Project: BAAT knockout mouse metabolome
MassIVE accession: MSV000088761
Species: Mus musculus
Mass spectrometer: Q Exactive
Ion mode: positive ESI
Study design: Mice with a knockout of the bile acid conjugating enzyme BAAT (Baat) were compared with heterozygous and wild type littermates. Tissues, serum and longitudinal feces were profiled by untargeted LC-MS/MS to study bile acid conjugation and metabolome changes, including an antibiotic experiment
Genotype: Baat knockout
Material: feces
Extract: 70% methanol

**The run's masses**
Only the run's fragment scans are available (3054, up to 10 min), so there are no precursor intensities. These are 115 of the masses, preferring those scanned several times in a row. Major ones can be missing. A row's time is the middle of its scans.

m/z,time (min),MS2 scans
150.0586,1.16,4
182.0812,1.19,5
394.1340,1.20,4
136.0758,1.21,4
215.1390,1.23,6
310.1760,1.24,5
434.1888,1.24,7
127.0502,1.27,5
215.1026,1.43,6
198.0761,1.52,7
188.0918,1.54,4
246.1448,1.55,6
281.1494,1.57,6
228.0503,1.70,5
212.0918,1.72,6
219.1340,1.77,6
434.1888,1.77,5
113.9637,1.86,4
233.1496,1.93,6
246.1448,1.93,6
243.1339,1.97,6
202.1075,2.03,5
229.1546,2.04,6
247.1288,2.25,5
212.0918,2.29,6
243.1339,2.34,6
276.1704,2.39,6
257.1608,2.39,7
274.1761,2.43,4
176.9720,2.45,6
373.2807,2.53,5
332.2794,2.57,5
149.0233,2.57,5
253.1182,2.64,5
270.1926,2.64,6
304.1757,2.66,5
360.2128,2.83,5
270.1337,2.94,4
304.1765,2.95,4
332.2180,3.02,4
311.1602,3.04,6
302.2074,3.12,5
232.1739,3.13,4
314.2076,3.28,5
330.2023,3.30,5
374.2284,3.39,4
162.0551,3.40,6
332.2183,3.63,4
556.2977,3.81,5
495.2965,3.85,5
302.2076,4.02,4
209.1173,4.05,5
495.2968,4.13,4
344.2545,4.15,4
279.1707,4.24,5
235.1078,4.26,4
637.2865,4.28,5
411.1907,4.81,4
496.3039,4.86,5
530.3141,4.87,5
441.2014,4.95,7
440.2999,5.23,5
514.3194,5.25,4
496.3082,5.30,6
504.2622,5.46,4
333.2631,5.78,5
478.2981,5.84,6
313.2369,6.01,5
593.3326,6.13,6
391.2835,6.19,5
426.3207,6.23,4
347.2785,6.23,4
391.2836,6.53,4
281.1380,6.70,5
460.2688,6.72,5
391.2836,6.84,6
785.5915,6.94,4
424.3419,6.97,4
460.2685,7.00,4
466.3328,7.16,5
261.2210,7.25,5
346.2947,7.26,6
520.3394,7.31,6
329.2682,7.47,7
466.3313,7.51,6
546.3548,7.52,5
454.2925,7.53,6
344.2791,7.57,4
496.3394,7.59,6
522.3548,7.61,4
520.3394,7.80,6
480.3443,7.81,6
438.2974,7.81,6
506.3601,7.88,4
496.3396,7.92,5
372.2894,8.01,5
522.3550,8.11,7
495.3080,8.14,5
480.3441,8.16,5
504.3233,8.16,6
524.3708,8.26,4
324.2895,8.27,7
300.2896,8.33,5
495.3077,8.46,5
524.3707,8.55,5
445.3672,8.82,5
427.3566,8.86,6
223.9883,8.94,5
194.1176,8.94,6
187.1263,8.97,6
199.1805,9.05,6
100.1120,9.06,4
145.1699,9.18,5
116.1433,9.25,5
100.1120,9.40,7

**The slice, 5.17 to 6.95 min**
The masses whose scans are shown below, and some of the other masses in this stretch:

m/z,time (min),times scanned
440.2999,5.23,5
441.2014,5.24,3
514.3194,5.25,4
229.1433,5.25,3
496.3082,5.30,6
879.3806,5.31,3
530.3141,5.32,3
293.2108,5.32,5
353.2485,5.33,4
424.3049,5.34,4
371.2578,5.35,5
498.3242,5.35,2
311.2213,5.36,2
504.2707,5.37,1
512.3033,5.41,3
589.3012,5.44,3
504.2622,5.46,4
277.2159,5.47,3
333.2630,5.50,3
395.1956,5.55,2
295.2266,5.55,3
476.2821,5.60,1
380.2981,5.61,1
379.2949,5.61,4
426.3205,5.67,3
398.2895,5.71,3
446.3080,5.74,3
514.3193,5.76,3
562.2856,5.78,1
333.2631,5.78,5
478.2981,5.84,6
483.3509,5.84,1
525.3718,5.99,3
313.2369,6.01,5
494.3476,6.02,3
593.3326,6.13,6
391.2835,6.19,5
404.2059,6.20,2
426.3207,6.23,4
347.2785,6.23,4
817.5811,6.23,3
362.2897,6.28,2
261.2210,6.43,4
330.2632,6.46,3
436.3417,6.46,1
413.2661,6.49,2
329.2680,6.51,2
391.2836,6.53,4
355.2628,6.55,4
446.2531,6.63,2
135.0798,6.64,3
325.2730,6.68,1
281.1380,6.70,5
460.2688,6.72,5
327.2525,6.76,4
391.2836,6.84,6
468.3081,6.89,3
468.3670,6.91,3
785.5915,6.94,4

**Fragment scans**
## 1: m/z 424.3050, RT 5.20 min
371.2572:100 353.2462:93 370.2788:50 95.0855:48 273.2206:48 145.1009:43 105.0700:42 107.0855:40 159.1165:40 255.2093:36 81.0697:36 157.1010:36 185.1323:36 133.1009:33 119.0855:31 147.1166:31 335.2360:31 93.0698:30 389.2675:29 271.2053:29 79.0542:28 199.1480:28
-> C24H42NO5+; most likely C24H38O5 as [M+NH4]+. No structure assigned. Likely class: Steroids and steroid derivatives.
Ranked candidates for C24H38O5 [M+NH4]+:
3-Dehydrocholic acid, CC(CCC(=O)O)C1CCC2C3C(O)CC4CC(=O)CCC4(C)C3CC(O)C12C: 19%
CC(C(O)CC(=O)O)C1CCC2C3C(=O)CC4CC(O)CCC4(C)C3CCC12C (in silico): 3%
something else: 78%
Peak formulas, by exact mass:
79.0542 C6H7+
81.0697 C6H9+
93.0698 C7H9+
95.0855 C7H11+
105.0700 C8H9+
107.0855 C8H11+
119.0855 C9H11+
133.1009 C10H13+
145.1009 C11H13+
147.1166 C11H15+
157.1010 C12H13+
159.1165 C12H15+
185.1323 C14H17+
199.1480 C15H19+
273.2206 C19H29O+
335.2360 C24H31O+
353.2462 C24H33O2+
371.2572 C24H35O3+
389.2675 C24H37O4+

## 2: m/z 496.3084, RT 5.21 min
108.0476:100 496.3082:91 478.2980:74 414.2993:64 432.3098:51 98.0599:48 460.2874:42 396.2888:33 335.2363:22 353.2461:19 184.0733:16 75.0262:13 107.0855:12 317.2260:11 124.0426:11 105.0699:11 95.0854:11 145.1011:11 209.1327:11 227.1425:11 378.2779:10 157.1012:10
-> Ion formula C27H46NO5S+; adduct and structure open. Likely class: Steroids and steroid derivatives.
Peak formulas, by exact mass:
75.0262 C3H7S+
95.0854 C7H11+
98.0599 C5H8NO+
105.0699 C8H9+
107.0855 C8H11+
108.0476 C3H10NOS+
124.0426 C3H10NO2S+
145.1011 C11H13+
157.1012 C12H13+
209.1327 C16H17+
227.1425 C16H19O+
317.2260 C24H29+
335.2363 C24H31O+
353.2461 C24H33O2+
378.2779 C26H36NO+
396.2888 C26H38NO2+
414.2993 C26H40NO3+
432.3098 C26H42NO4+
460.2874 C27H42NO3S+
478.2980 C27H44NO4S+
496.3082 C27H46NO5S+ precursor

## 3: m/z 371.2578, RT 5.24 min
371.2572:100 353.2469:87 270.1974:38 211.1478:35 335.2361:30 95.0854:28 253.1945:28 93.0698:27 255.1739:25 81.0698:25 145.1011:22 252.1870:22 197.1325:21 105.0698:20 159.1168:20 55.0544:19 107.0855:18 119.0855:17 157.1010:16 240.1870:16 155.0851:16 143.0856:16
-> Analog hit: Gitoxigenin | CC12CCC(O)CC1CCC1C2CCC2(C)C(C3=CC(=O)OC3)C(O)CC12O | [M+H-H2O]+ | delta -1.9793 | +CH2 -O. Ion formula C24H35O3+. The formula is firmer than the structure.
Peak formulas, by exact mass:
81.0698 C6H9+
93.0698 C7H9+
95.0854 C7H11+
105.0698 C8H9+
107.0855 C8H11+
119.0855 C9H11+
143.0856 C11H11+
145.1011 C11H13+
155.0851 C12H11+
157.1010 C12H13+
159.1168 C12H15+
197.1325 C15H17+
211.1478 C16H19+
335.2361 C24H31O+
353.2469 C24H33O2+
371.2572 C24H35O3+ precursor

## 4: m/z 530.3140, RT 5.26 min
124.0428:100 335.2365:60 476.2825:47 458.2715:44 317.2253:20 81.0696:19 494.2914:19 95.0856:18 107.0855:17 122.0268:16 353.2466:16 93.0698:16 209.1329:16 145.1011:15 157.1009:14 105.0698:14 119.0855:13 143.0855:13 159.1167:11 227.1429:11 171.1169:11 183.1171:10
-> C27H48NO7S+; most likely C27H47NO7S as [M+H]+. No structure assigned. Likely class: Steroids and steroid derivatives.
Peak formulas, by exact mass:
81.0696 C6H9+
93.0698 C7H9+
95.0856 C7H11+
105.0698 C8H9+
107.0855 C8H11+
119.0855 C9H11+
122.0268 C3H8NO2S+
124.0428 C3H10NO2S+
143.0855 C11H11+
145.1011 C11H13+
157.1009 C12H13+
159.1167 C12H15+
171.1169 C13H15+
183.1171 C14H15+
209.1329 C16H17+
227.1429 C16H19O+
317.2253 C24H29+
335.2365 C24H31O+
353.2466 C24H33O2+
458.2715 C27H40NO3S+
476.2825 C27H42NO4S+
494.2914 C27H44NO5S+

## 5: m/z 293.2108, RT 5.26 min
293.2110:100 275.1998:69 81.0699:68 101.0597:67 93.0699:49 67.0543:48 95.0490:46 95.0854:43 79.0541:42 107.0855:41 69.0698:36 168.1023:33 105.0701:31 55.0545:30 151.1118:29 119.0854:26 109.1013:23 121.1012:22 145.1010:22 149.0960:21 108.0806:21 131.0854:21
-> Ion formula C18H29O3+; adduct and structure open.
Peak formulas, by exact mass:
55.0545 C4H7+
67.0543 C5H7+
69.0698 C5H9+
79.0541 C6H7+
81.0699 C6H9+
93.0699 C7H9+
95.0490 C6H7O+
95.0854 C7H11+
101.0597 C5H9O2+
105.0701 C8H9+
107.0855 C8H11+
109.1013 C8H13+
119.0854 C9H11+
121.1012 C9H13+
131.0854 C10H11+
145.1010 C11H13+
149.0960 C10H13O+
151.1118 C10H15O+
275.1998 C18H27O2+
293.2110 C18H29O3+ precursor

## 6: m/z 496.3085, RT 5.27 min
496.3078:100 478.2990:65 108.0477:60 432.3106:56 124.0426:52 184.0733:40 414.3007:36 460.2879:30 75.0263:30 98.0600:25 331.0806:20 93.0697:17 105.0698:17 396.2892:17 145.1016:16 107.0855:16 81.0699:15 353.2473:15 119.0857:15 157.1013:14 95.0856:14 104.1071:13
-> Level 4: C27H46NO5S+.
Peak formulas, by exact mass:
75.0263 C3H7S+
81.0699 C6H9+
93.0697 C7H9+
95.0856 C7H11+
98.0600 C5H8NO+
104.1071 C5H14NO+
105.0698 C8H9+
107.0855 C8H11+
108.0477 C3H10NOS+
119.0857 C9H11+
124.0426 C3H10NO2S+
145.1016 C11H13+
157.1013 C12H13+
353.2473 C24H33O2+
396.2892 C26H38NO2+
414.3007 C26H40NO3+
432.3106 C26H42NO4+
460.2879 C27H42NO3S+
478.2990 C27H44NO4S+
496.3078 C27H46NO5S+ precursor

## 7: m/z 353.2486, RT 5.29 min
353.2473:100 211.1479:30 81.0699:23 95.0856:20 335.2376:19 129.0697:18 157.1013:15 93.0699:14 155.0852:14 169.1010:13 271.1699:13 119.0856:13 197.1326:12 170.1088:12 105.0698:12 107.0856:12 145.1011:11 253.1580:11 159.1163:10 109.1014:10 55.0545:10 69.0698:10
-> Best ion formula, uncertain: C24H33O2+. May be an in-source fragment.
Peak formulas, by exact mass:
55.0545 C4H7+
69.0698 C5H9+
81.0699 C6H9+
93.0699 C7H9+
95.0856 C7H11+
105.0698 C8H9+
107.0856 C8H11+
109.1014 C8H13+
119.0856 C9H11+
129.0697 C10H9+
145.1011 C11H13+
155.0852 C12H11+
157.1013 C12H13+
159.1163 C12H15+
169.1010 C13H13+
170.1088 C13H14+•
197.1326 C15H17+
211.1479 C16H19+
253.1580 C18H21O+
271.1699 C18H23O2+
335.2376 C24H31O+
353.2473 C24H33O2+ precursor

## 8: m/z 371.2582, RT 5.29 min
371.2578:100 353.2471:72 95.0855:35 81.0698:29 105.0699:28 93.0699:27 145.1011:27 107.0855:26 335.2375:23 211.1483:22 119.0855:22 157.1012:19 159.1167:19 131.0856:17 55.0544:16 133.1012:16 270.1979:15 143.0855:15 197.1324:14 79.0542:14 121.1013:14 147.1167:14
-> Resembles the [M+H-H2O]+ spectrum of Gitoxigenin (CC12CCC(O)CC1CCC1C2CCC2(C)C(C3=CC(=O)OC3)C(O)CC12O, m/z 373.2373); the precursor differs by +CH2 -O. Ion formula C24H35O3+. The formula is firmer than the structure.
Peak formulas, by exact mass:
79.0542 C6H7+
81.0698 C6H9+
93.0699 C7H9+
95.0855 C7H11+
105.0699 C8H9+
107.0855 C8H11+
119.0855 C9H11+
121.1013 C9H13+
131.0856 C10H11+
133.1012 C10H13+
143.0855 C11H11+
145.1011 C11H13+
147.1167 C11H15+
157.1012 C12H13+
159.1167 C12H15+
197.1324 C15H17+
211.1483 C16H19+
335.2375 C24H31O+
353.2471 C24H33O2+
371.2578 C24H35O3+ precursor

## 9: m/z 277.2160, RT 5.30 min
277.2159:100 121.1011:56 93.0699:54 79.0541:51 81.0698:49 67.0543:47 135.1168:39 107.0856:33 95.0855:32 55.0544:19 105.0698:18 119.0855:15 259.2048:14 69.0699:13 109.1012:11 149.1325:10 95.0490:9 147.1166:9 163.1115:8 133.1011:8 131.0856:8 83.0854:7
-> Ion formula C18H29O2+; adduct and structure open. Likely class: Fatty Acyls.
Peak formulas, by exact mass:
55.0544 C4H7+
67.0543 C5H7+
69.0699 C5H9+
79.0541 C6H7+
81.0698 C6H9+
83.0854 C6H11+
93.0699 C7H9+
95.0490 C6H7O+
95.0855 C7H11+
105.0698 C8H9+
107.0856 C8H11+
109.1012 C8H13+
119.0855 C9H11+
121.1011 C9H13+
131.0856 C10H11+
133.1011 C10H13+
135.1168 C10H15+
147.1166 C11H15+
149.1325 C11H17+
163.1115 C11H15O+
259.2048 C18H27O+
277.2159 C18H29O2+ precursor

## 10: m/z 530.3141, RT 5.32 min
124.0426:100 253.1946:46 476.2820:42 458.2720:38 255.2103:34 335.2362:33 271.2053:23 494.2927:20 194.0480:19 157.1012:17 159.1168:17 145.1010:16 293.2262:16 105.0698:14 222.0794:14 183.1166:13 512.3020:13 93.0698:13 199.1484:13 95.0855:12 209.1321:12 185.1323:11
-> C27H48NO7S+; most likely C27H47NO7S as [M+H]+. No structure assigned. Likely class: Steroids and steroid derivatives.
Peak formulas, by exact mass:
93.0698 C7H9+
95.0855 C7H11+
105.0698 C8H9+
124.0426 C3H10NO2S+
145.1010 C11H13+
157.1012 C12H13+
159.1168 C12H15+
183.1166 C14H15+
185.1323 C14H17+
194.0480 C6H12NO4S+
199.1484 C15H19+
209.1321 C16H17+
222.0794 C8H16NO4S+
253.1946 C19H25+
255.2103 C19H27+
271.2053 C19H27O+
335.2362 C24H31O+
458.2720 C27H40NO3S+
476.2820 C27H42NO4S+
494.2927 C27H44NO5S+
512.3020 C27H46NO6S+

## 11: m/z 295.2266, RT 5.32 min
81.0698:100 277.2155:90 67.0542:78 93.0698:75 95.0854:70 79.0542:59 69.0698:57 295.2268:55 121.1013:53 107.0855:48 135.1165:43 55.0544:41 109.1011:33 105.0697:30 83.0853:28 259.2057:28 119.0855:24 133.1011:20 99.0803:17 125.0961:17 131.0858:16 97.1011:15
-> Ion formula C18H31O3+; adduct and structure open.
Peak formulas, by exact mass:
55.0544 C4H7+
67.0542 C5H7+
69.0698 C5H9+
79.0542 C6H7+
81.0698 C6H9+
83.0853 C6H11+
93.0698 C7H9+
95.0854 C7H11+
97.1011 C7H13+
99.0803 C6H11O+
105.0697 C8H9+
107.0855 C8H11+
109.1011 C8H13+
119.0855 C9H11+
121.1013 C9H13+
125.0961 C8H13O+
131.0858 C10H11+
133.1011 C10H13+
135.1165 C10H15+
259.2057 C18H27O+
277.2155 C18H29O2+
295.2268 C18H31O3+ precursor

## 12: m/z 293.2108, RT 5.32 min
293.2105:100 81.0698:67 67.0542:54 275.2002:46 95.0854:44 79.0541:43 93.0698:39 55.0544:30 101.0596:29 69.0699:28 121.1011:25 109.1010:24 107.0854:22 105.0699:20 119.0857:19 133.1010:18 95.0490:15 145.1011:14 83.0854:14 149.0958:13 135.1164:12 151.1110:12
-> Ion formula C18H29O3+; adduct and structure open. Likely class: Fatty Acyls.
Peak formulas, by exact mass:
55.0544 C4H7+
67.0542 C5H7+
69.0699 C5H9+
79.0541 C6H7+
81.0698 C6H9+
83.0854 C6H11+
93.0698 C7H9+
95.0490 C6H7O+
95.0854 C7H11+
101.0596 C5H9O2+
105.0699 C8H9+
107.0854 C8H11+
109.1010 C8H13+
119.0857 C9H11+
121.1011 C9H13+
133.1010 C10H13+
135.1164 C10H15+
145.1011 C11H13+
149.0958 C10H13O+
151.1110 C10H15O+
275.2002 C18H27O2+
293.2105 C18H29O3+ precursor

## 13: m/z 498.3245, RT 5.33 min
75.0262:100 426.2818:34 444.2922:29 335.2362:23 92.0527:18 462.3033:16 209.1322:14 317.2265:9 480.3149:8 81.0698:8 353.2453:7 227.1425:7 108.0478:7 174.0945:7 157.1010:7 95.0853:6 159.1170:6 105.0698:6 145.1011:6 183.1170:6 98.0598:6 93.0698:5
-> C27H48NO5S+; most likely C27H47NO5S as [M+H]+. No structure assigned. Likely class: Steroids and steroid derivatives.
Ranked candidates for C27H47NO5S [M+H]+:
CSCCNC(=O)CCC(C)C1CCC2C3C(O)C(O)C4CC(O)CCC4(C)C3CC(O)C12C (in silico): 12%
CSCCNC(=O)CCC(C)C1CCC2C3C(O)CC4(O)CC(O)CCC4(C)C3CC(O)C12C (in silico): 4%
something else: 84%
Peak formulas, by exact mass:
75.0262 C3H7S+
81.0698 C6H9+
92.0527 C3H10NS+
93.0698 C7H9+
95.0853 C7H11+
98.0598 C5H8NO+
105.0698 C8H9+
108.0478 C3H10NOS+
145.1011 C11H13+
157.1010 C12H13+
159.1170 C12H15+
174.0945 C8H16NOS+
183.1170 C14H15+
209.1322 C16H17+
227.1425 C16H19O+
317.2265 C24H29+
335.2362 C24H31O+
426.2818 C27H40NOS+
444.2922 C27H42NO2S+
462.3033 C27H44NO3S+
480.3149 C27H46NO4S+

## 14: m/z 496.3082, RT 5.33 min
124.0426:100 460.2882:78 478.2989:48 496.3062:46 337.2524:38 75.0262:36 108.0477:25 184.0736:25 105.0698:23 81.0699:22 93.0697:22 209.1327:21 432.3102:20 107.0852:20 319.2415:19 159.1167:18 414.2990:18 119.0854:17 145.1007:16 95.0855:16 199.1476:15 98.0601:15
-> Ion formula C27H46NO5S+; adduct and structure open. Likely class: Steroids and steroid derivatives.
Peak formulas, by exact mass:
75.0262 C3H7S+
81.0699 C6H9+
93.0697 C7H9+
95.0855 C7H11+
98.0601 C5H8NO+
105.0698 C8H9+
107.0852 C8H11+
108.0477 C3H10NOS+
119.0854 C9H11+
124.0426 C3H10NO2S+
145.1007 C11H13+
159.1167 C12H15+
199.1476 C15H19+
209.1327 C16H17+
319.2415 C24H31+
337.2524 C24H33O+
414.2990 C26H40NO3+
432.3102 C26H42NO4+
460.2882 C27H42NO3S+
478.2989 C27H44NO4S+
496.3062 C27H46NO5S+ precursor

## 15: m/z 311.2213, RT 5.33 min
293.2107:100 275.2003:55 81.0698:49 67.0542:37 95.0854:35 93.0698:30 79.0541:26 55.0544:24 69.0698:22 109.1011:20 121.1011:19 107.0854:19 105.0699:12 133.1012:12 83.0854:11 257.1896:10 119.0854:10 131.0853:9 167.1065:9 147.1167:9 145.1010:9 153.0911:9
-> Ion formula C18H31O4+; adduct and structure open. Likely class: Fatty Acyls.
Peak formulas, by exact mass:
55.0544 C4H7+
67.0542 C5H7+
69.0698 C5H9+
79.0541 C6H7+
81.0698 C6H9+
83.0854 C6H11+
93.0698 C7H9+
95.0854 C7H11+
105.0699 C8H9+
107.0854 C8H11+
109.1011 C8H13+
119.0854 C9H11+
121.1011 C9H13+
131.0853 C10H11+
133.1012 C10H13+
145.1010 C11H13+
147.1167 C11H15+
153.0911 C9H13O2+
167.1065 C10H15O2+
257.1896 C18H25O+
275.2003 C18H27O2+
293.2107 C18H29O3+

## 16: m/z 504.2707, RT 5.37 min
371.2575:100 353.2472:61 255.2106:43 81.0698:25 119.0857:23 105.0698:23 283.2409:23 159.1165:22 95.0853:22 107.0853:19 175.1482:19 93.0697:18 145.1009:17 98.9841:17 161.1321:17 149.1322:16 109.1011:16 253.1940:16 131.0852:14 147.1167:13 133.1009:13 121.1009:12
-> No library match. Candidate ion formulas, none certain: C24H43NO8P+, score 0.23. Fragments with one fitting formula: 161.1321 C12H17+, 159.1165 C12H15+, 149.1322 C11H17+, 147.1167 C11H15+, 145.1009 C11H13+, 133.1009 C10H13+, 131.0852 C10H11+, 121.1009 C9H13+, 119.0857 C9H11+, 109.1011 C8H13+, 107.0853 C8H11+, 105.0698 C8H9+, 95.0853 C7H11+, 93.0697 C7H9+, 81.0698 C6H9+.

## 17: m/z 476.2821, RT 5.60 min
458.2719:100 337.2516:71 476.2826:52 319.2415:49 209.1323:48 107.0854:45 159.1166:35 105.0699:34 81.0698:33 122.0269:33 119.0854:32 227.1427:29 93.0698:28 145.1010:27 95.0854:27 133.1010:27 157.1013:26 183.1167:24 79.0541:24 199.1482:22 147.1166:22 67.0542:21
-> Ion formula C27H42NO4S+; adduct and structure open. Likely class: Steroids and steroid derivatives.
Peak formulas, by exact mass:
67.0542 C5H7+
79.0541 C6H7+
81.0698 C6H9+
93.0698 C7H9+
95.0854 C7H11+
105.0699 C8H9+
107.0854 C8H11+
119.0854 C9H11+
122.0269 C3H8NO2S+
133.1010 C10H13+
145.1010 C11H13+
147.1166 C11H15+
157.1013 C12H13+
159.1166 C12H15+
183.1167 C14H15+
199.1482 C15H19+
209.1323 C16H17+
227.1427 C16H19O+
319.2415 C24H31+
337.2516 C24H33O+
458.2719 C27H40NO3S+
476.2826 C27H42NO4S+ precursor

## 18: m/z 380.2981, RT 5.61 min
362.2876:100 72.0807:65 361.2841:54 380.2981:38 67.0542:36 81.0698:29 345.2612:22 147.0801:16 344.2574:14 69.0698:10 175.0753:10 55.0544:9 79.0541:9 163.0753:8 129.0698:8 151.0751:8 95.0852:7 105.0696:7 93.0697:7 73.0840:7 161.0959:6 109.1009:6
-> Best ion formula, uncertain: C22H39N2O3+. What was isolated is the M+1 isotope of that ion.

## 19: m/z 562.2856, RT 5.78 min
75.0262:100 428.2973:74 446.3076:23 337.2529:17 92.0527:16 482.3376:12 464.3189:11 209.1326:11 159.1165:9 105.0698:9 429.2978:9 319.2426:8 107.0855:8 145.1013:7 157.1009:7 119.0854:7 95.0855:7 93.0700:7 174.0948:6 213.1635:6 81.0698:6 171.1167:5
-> C27H48NO7S2+; most likely C27H47NO7S2 as [M+H]+. No structure assigned. Likely class: Steroids and steroid derivatives.
Ranked candidates for C27H47NO7S2 [M+H]+:
CSCCNC(=O)CCC(C)C1CCC2C3C(O)CC4CC(OS(=O)(=O)O)CCC4(C)C3CC(O)C12C (in silico): 12%
CSCCNC(=O)CCC(C)C1CCC2C3C(OS(=O)(=O)O)CC4CC(O)CCC4(C)C3CC(O)C12C (in silico): 4%
something else: 84%
Peak formulas, by exact mass:
75.0262 C3H7S+
81.0698 C6H9+
92.0527 C3H10NS+
93.0700 C7H9+
95.0855 C7H11+
105.0698 C8H9+
107.0855 C8H11+
119.0854 C9H11+
145.1013 C11H13+
157.1009 C12H13+
159.1165 C12H15+
171.1167 C13H15+
174.0948 C8H16NOS+
209.1326 C16H17+
213.1635 C16H21+
319.2426 C24H31+
337.2529 C24H33O+
464.3189 C27H46NO3S+

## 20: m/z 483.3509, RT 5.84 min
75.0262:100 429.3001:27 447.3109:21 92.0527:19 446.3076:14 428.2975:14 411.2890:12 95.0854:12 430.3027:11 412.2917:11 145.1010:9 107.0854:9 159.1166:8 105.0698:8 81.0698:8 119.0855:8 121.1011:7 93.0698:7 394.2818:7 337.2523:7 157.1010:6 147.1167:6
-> Ion formula C27H48NO6+; adduct and structure open. What was isolated is the M+1 isotope of that ion.

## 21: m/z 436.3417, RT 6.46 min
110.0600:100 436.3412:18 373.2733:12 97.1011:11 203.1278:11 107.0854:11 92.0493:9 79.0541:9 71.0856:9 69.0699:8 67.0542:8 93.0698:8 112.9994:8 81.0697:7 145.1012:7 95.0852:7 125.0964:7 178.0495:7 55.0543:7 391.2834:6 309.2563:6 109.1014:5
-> Best ion formula, uncertain: C26H46NO4+.
Peak formulas, by exact mass:
55.0543 C4H7+
67.0542 C5H7+
69.0699 C5H9+
71.0856 C5H11+
79.0541 C6H7+
81.0697 C6H9+
92.0493 C6H6N+
93.0698 C7H9+
95.0852 C7H11+
97.1011 C7H13+
107.0854 C8H11+
109.1014 C8H13+
110.0600 C6H8NO+
125.0964 C8H13O+
145.1012 C11H13+
178.0495 C9H8NO3+
203.1278 C10H19O4+
309.2563 C23H33+
373.2733 C24H37O3+
391.2834 C24H39O4+
436.3412 C26H46NO4+ precursor

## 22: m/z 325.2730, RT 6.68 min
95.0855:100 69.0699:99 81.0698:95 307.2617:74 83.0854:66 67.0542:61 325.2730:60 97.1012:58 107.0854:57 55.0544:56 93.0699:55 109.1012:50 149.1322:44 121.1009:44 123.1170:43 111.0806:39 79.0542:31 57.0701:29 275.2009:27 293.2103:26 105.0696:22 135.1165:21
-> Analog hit: FA 16:1 | [M+H-H2O]+ | delta +88.0524 | +C4H8O2. That gives C20H37O3+. Treat the relationship as a lead only.
Peak formulas, by exact mass:
55.0544 C4H7+
57.0701 C4H9+
67.0542 C5H7+
69.0699 C5H9+
79.0542 C6H7+
81.0698 C6H9+
83.0854 C6H11+
93.0699 C7H9+
95.0855 C7H11+
97.1012 C7H13+
105.0696 C8H9+
107.0854 C8H11+
109.1012 C8H13+
111.0806 C7H11O+
121.1009 C9H13+
123.1170 C9H15+
135.1165 C10H15+
149.1322 C11H17+
307.2617 C20H35O2+
325.2730 C20H37O3+ precursor

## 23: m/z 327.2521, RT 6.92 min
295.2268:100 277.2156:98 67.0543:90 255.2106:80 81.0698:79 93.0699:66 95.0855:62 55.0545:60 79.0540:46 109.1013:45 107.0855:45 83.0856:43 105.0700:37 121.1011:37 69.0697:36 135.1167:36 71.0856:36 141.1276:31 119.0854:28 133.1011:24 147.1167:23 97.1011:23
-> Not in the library, but it fragments like FA 18:2;O offset by +30.0106 = +CH2O. Formula C19H34O4, [M+H]+. Treat the relationship as a lead only.
Peak formulas, by exact mass:
55.0545 C4H7+
67.0543 C5H7+
69.0697 C5H9+
71.0856 C5H11+
79.0540 C6H7+
81.0698 C6H9+
83.0856 C6H11+
93.0699 C7H9+
95.0855 C7H11+
97.1011 C7H13+
105.0700 C8H9+
107.0855 C8H11+
109.1013 C8H13+
119.0854 C9H11+
121.1011 C9H13+
133.1011 C10H13+
135.1167 C10H15+
141.1276 C9H17O+
147.1167 C11H15+

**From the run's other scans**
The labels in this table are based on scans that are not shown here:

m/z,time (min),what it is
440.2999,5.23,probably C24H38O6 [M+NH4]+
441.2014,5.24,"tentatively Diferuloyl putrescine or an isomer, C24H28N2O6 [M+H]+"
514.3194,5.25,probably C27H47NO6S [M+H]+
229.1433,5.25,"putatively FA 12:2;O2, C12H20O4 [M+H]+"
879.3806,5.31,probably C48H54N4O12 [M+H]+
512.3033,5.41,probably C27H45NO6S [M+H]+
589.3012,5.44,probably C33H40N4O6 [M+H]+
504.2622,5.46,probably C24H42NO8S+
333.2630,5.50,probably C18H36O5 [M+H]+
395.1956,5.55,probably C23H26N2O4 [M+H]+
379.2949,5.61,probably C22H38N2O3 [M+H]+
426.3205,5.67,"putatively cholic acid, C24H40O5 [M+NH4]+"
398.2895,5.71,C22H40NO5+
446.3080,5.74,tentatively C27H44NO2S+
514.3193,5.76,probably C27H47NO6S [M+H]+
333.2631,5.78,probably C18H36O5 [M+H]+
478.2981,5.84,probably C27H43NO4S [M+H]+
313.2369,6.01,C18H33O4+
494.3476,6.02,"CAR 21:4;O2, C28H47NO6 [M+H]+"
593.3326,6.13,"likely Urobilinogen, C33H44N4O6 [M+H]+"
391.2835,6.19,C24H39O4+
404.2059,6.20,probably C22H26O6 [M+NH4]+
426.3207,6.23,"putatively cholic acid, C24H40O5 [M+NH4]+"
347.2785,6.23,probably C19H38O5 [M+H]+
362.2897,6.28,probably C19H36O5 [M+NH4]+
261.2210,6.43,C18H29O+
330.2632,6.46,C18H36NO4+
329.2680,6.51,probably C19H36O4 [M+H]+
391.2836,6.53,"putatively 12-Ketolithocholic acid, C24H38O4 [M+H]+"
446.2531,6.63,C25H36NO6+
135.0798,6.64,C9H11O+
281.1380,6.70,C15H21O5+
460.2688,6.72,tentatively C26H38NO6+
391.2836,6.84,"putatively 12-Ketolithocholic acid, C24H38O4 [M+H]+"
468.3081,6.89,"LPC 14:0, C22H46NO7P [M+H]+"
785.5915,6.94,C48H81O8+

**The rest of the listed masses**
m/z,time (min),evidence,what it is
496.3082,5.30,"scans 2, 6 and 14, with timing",probably [M+H-H2O]+ of the molecule that gives 514.3194 (C27H47NO6S)
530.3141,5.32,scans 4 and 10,probably C27H47NO7S [M+H]+
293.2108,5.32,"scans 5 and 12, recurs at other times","C18H29O3+ (perhaps background, or a peak's tail)"
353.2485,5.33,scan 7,tentatively C24H33O2+
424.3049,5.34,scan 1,probably C24H38O5 [M+NH4]+
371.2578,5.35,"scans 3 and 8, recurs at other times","C24H35O3+ (perhaps background, or a peak's tail)"
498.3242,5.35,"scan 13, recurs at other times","probably C27H47NO5S [M+H]+ (perhaps background, or a peak's tail)"
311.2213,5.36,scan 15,C18H31O4+
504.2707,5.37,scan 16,unlabelled
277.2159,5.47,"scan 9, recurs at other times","C18H29O2+ (perhaps background, or a peak's tail)"
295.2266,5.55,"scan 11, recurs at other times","C18H31O3+ (perhaps background, or a peak's tail)"
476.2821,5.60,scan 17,C27H42NO4S+
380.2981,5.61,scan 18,perhaps an isotope peak of C22H39N2O3+
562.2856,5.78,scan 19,probably C27H47NO7S2 [M+H]+
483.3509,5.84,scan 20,perhaps an isotope peak of C27H48NO6+
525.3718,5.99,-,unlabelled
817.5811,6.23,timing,probably [2M+H]+ of the molecule that gives 426.3207 (putatively cholic acid)
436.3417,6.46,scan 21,tentatively C26H46NO4+
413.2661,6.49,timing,probably [M+Na]+ of the molecule that gives 391.2836 (putatively 12-Ketolithocholic acid)
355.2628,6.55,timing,probably [M+H-2H2O]+ of the molecule that gives 391.2836 (putatively 12-Ketolithocholic acid)
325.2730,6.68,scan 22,C20H37O3+
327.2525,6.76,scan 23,probably C19H34O4 [M+H]+
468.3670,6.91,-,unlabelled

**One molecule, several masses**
- At 5.25 min, 2 masses probably come from one molecule, C27H47NO6S: 514.3194 [M+H]+ and 496.3082 [M+H-H2O]+.
- At 6.23 min, 2 masses probably come from one molecule, putatively cholic acid (C24H40O5): 426.3207 [M+NH4]+ and 817.5811 [2M+H]+.
- At 6.53 min, 3 masses probably come from one molecule, putatively 12-Ketolithocholic acid (C24H38O4): 391.2836 [M+H]+, 413.2661 [M+Na]+ and 355.2628 [M+H-2H2O]+.